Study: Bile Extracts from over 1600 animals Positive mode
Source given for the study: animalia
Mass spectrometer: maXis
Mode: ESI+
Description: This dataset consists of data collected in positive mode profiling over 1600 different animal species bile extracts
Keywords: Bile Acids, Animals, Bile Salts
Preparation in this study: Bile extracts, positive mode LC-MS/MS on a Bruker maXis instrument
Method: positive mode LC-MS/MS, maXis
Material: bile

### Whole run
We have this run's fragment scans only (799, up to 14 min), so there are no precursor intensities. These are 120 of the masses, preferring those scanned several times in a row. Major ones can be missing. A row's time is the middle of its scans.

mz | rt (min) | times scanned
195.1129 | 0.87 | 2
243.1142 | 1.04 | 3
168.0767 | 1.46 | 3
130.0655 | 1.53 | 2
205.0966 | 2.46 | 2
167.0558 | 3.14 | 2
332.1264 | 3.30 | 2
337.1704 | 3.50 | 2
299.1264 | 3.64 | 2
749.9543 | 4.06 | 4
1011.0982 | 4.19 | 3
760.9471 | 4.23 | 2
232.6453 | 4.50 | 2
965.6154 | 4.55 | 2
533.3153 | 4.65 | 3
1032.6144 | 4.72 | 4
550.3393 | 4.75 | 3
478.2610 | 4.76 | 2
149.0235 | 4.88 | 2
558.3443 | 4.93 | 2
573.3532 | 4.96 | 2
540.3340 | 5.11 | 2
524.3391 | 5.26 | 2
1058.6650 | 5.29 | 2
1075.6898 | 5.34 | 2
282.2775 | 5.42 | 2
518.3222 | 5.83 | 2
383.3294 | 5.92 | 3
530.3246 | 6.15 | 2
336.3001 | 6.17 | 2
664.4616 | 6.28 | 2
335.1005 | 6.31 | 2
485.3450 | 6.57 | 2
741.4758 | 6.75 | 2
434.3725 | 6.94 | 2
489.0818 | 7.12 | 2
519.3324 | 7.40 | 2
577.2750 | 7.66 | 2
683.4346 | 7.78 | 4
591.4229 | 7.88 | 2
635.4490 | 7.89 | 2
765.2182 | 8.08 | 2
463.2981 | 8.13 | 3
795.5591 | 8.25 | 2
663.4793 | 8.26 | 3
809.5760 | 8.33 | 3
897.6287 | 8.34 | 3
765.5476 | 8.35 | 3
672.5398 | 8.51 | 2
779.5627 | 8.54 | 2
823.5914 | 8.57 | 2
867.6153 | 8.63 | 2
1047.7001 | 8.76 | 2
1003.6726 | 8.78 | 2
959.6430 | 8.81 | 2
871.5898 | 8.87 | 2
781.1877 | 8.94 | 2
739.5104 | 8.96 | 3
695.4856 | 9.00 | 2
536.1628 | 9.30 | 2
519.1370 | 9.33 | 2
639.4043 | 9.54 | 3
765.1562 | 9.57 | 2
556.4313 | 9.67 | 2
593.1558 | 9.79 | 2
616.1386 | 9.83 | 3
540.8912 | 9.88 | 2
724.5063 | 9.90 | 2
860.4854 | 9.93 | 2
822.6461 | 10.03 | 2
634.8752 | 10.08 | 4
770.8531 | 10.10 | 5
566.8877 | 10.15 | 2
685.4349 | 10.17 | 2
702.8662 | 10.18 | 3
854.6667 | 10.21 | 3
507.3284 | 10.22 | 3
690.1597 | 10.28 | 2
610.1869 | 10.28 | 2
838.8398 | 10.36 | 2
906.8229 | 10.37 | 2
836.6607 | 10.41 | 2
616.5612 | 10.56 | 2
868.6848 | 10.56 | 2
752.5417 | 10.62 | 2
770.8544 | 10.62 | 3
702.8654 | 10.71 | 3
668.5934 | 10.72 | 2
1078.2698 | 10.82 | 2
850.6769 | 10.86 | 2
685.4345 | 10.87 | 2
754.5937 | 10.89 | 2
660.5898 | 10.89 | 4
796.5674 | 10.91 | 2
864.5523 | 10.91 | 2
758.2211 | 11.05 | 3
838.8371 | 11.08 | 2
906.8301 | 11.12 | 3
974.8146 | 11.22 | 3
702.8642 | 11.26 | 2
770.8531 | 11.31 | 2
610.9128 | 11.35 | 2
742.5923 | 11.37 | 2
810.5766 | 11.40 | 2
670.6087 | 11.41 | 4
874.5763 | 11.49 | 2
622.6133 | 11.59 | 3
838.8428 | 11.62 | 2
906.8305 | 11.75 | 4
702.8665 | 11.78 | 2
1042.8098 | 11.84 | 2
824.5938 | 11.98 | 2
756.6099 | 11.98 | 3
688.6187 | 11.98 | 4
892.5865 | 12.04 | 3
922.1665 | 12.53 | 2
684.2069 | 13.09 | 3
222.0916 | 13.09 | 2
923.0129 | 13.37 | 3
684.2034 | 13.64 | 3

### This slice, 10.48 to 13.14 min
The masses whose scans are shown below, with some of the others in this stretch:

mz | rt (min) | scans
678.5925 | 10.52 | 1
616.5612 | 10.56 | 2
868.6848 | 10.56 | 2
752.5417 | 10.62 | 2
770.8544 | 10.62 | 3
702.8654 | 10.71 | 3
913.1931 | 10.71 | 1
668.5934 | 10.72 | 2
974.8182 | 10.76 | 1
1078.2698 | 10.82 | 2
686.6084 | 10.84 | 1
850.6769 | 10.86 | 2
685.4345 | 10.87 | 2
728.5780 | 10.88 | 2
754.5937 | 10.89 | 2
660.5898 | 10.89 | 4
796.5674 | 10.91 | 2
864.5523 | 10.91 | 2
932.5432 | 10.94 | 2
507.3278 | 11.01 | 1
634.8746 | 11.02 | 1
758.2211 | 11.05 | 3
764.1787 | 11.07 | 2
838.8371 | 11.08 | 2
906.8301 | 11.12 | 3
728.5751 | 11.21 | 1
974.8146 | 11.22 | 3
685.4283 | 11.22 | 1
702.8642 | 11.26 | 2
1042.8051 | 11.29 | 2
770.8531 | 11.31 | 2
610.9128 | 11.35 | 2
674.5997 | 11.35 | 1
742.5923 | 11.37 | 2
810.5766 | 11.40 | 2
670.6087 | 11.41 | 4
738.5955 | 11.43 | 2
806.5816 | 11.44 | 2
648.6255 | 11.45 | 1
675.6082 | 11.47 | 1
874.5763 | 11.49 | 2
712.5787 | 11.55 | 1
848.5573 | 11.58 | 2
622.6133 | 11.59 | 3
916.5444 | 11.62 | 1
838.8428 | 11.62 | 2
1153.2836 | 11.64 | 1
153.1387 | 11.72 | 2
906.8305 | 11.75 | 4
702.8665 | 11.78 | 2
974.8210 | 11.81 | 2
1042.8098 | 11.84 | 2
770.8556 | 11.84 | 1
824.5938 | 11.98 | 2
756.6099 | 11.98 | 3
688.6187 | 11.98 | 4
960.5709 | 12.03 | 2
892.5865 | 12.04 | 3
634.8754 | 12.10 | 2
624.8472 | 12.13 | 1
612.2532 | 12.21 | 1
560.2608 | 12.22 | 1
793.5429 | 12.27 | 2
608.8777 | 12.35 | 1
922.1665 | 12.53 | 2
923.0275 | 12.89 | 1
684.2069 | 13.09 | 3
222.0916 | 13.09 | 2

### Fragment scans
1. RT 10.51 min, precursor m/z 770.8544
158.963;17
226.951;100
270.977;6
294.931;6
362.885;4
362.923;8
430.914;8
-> Reads as salt cluster ion.

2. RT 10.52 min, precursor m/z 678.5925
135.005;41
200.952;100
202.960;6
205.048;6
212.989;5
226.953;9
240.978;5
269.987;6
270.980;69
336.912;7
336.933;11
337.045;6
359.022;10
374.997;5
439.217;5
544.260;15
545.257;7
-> Reads as inorganic or metal-containing ion.

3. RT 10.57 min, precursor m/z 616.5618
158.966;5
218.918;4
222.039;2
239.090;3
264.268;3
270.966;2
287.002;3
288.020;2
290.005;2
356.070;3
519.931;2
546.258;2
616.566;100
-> Tentative composition C40H74NO3+. A better scan would help confirm this.

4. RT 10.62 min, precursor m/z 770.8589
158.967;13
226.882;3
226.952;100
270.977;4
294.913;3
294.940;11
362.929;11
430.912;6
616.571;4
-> Reads as salt cluster ion (C11H7O18F6Na10+).

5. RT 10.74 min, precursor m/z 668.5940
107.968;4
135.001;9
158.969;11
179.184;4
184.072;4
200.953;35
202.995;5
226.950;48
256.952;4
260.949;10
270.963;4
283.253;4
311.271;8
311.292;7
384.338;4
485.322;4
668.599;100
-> Tentative composition C42H79NNaO3+. This ion alone may not settle the call.

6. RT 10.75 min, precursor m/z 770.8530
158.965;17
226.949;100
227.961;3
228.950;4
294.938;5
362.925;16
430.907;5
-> Reads as salt cluster ion.

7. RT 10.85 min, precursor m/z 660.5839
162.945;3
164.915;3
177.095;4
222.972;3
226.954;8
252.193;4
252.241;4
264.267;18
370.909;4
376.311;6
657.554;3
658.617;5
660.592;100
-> Tentative composition C40H79NNaO4+. A better scan would help confirm this.

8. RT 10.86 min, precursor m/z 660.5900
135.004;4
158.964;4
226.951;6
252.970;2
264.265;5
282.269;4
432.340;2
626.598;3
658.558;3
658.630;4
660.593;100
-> Tentative composition C40H79NNaO4+. A better scan would help confirm this.

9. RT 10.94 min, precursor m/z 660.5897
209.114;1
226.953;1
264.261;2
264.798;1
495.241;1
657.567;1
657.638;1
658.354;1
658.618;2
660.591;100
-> Tentative composition C40H79NNaO4+. A better scan would help confirm this.

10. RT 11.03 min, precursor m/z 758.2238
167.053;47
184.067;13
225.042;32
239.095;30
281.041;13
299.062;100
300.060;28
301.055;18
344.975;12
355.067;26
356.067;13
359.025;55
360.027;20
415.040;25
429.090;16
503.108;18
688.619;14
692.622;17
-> Reads as siloxane background ion.

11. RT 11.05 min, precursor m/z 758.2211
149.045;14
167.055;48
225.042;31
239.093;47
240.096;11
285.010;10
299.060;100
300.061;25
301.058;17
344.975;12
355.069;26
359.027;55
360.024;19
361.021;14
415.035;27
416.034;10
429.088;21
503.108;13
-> Reads as siloxane background ion.

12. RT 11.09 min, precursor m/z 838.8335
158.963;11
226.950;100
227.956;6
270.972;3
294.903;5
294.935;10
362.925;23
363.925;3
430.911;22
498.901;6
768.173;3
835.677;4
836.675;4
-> Reads as salt cluster ion.

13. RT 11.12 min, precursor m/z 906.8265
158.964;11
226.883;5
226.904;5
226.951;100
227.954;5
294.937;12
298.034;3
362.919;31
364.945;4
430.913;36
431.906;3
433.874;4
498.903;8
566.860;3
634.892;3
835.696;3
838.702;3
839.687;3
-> Reads as salt cluster ion. A better scan would help confirm this.

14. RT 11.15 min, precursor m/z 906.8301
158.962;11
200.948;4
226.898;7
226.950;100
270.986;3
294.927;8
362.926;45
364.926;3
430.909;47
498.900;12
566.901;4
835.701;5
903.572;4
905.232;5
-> Reads as salt cluster ion. A better scan would help confirm this.

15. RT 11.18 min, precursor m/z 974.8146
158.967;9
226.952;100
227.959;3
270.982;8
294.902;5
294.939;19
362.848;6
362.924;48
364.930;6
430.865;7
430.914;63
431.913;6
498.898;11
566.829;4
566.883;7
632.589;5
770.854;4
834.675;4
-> Reads as salt cluster ion.

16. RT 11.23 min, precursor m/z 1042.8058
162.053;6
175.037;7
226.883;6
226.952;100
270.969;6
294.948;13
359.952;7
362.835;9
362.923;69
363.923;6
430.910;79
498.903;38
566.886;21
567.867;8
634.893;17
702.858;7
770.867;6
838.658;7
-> Tentative composition C64H109NNaO8+. This ion alone may not settle the call. Much of the strong signal is not assigned to this ion.

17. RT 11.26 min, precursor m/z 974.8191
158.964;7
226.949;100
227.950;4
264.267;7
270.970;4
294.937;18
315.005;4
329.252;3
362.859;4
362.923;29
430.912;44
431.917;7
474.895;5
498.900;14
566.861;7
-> Tentative composition C63H108NO6+. A better scan would help confirm this. Much of the strong signal is not assigned to this ion.

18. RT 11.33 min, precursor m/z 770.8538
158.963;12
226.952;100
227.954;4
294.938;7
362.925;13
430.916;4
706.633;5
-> Reads as salt cluster ion.

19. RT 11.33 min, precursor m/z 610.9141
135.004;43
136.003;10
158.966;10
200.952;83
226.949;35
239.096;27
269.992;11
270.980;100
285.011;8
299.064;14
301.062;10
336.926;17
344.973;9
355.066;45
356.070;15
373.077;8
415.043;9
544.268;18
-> Reads as inorganic or metal-containing ion. A better scan would help confirm this.

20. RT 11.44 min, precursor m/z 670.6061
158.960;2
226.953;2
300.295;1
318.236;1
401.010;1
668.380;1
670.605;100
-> Reads as inorganic or metal-containing ion. A better scan would help confirm this.

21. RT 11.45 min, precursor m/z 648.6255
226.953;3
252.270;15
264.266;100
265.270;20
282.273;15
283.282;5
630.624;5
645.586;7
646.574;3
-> Tentatively the lipid Cer 42:2;O2 (C42H81NO3, [M+H]+).
Peak assignments: 252.270 C17H34N+; 264.266 C18H34N+

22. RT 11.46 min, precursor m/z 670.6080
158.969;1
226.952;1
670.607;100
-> Elutes with scan 21, and the two masses fit one molecule, C42H81NO3, as [M+H]+ there and [M+Na]+ here. Without that clue: Reads as inorganic or metal-containing ion. A better scan would help confirm this.

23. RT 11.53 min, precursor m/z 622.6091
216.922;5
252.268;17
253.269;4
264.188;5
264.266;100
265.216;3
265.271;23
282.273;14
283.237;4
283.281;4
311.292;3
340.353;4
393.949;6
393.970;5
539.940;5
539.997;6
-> Tentatively the lipid Cer 40:1;O2 (C40H79NO3, [M+H]+). A better scan would help confirm this.
Peak assignments: 252.268 C17H34N+; 264.266 C18H34N+

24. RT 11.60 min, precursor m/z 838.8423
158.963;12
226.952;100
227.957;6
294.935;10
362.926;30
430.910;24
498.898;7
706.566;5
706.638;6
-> Reads as salt cluster ion.

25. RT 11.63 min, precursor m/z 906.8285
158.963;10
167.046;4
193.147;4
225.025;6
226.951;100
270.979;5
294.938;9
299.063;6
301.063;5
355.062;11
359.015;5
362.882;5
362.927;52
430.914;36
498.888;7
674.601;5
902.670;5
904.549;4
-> Reads as salt cluster ion. A better scan would help confirm this.

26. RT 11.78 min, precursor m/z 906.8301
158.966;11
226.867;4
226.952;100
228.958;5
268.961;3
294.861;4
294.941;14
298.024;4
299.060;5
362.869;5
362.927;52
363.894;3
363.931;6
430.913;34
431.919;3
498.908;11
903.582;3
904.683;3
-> Reads as salt cluster ion. A better scan would help confirm this.

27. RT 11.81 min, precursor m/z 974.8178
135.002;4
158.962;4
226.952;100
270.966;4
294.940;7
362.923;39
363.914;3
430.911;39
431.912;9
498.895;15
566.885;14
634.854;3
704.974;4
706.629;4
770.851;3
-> Reads as salt cluster ion.

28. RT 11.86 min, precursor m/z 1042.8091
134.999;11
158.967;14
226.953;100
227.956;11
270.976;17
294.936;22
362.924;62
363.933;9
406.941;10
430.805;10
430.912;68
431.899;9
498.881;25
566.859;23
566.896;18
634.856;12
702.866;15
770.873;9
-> Reads as salt cluster ion (C15H11O26F6Na14+).

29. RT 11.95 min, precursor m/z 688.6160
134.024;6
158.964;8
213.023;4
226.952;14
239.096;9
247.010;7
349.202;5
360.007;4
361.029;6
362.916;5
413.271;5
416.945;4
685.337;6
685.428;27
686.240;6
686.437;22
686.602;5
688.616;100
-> Tentative composition C42H83NNaO4+. This ion alone may not settle the call.

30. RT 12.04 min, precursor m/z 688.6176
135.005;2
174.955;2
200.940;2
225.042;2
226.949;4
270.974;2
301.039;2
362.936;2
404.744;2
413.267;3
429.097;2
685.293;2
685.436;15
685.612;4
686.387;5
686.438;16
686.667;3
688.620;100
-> Tentative composition C42H83NNaO4+. This ion alone may not settle the call.

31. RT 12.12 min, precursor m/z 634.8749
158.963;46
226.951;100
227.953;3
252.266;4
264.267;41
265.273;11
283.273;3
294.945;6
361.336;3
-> Reads as salt cluster ion.

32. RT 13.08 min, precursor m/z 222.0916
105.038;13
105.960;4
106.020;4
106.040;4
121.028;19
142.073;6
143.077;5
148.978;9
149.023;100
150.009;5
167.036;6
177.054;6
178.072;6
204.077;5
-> The ion is C15H12NO+. A better scan would help confirm this. Much of the strong signal is not assigned to this ion.

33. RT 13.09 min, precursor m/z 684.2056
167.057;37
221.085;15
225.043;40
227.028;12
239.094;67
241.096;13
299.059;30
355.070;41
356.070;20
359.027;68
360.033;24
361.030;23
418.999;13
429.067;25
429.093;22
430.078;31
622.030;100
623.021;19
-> Reads as siloxane background ion. A better scan would help confirm this.

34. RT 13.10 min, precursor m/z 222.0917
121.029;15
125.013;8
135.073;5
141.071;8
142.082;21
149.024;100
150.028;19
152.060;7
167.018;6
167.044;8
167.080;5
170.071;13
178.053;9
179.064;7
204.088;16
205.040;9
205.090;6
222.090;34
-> Tentative composition C15H12NO+. A better scan would help confirm this. Much of the strong signal is not assigned to this ion.

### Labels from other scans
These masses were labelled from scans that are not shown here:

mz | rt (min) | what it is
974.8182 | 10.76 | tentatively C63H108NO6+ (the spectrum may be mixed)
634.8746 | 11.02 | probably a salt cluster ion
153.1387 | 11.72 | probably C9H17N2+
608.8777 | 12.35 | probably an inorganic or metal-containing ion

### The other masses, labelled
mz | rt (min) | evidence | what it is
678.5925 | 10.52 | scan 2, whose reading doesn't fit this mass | not assigned
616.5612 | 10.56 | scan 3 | tentatively C40H74NO3+
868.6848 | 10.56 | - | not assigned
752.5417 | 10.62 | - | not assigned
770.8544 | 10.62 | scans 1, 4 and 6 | probably a salt cluster ion
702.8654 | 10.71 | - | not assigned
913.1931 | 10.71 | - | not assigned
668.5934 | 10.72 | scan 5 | tentatively C42H79NNaO3+
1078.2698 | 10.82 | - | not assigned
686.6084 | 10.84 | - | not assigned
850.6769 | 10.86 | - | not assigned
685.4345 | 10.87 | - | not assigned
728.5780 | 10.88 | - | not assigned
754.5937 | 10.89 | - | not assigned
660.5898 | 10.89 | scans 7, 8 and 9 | tentatively C40H79NNaO4+
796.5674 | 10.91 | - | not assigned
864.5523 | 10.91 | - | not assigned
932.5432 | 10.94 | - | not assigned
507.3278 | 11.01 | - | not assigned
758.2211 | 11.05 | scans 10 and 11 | probably a siloxane background ion
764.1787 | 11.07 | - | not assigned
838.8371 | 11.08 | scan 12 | probably a salt cluster ion
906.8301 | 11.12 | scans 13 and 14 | probably a salt cluster ion
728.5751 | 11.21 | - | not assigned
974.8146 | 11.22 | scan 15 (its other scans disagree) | probably a salt cluster ion
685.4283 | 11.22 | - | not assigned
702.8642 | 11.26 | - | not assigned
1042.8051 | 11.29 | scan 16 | tentatively C64H109NNaO8+ (the spectrum may be mixed)
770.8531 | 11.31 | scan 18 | probably a salt cluster ion
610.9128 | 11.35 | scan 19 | probably an inorganic or metal-containing ion
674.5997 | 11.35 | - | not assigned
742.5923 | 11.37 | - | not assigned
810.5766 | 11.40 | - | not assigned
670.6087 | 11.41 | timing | probably [M+Na]+ of the molecule that gives 648.6255 (tentatively Cer 42:2;O2)
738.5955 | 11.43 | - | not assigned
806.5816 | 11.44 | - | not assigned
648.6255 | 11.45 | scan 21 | tentatively Cer 42:2;O2, C42H81NO3 [M+H]+
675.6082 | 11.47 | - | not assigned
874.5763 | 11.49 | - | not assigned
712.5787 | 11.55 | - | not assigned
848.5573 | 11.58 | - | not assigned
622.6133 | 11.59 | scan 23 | tentatively Cer 40:1;O2, C40H79NO3 [M+H]+
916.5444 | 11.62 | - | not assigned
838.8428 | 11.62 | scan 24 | probably a salt cluster ion
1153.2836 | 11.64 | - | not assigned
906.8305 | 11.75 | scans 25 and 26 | probably a salt cluster ion
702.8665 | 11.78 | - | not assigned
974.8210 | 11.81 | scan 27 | probably a salt cluster ion
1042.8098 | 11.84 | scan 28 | probably a salt cluster ion
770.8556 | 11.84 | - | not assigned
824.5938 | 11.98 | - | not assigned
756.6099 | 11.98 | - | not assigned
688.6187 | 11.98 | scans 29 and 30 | tentatively C42H83NNaO4+
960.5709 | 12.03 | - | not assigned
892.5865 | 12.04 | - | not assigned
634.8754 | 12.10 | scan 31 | probably a salt cluster ion
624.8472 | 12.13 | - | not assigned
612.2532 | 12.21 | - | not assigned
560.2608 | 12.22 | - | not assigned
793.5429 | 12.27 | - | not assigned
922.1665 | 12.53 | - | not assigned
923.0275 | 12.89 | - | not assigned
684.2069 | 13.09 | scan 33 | probably a siloxane background ion
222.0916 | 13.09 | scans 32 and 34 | probably C15H12NO+ (the spectrum may be mixed)

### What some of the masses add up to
- At 11.45 min, 2 masses probably come from one molecule, tentatively Cer 42:2;O2 (C42H81NO3): 648.6255 [M+H]+ and 670.6087 [M+Na]+.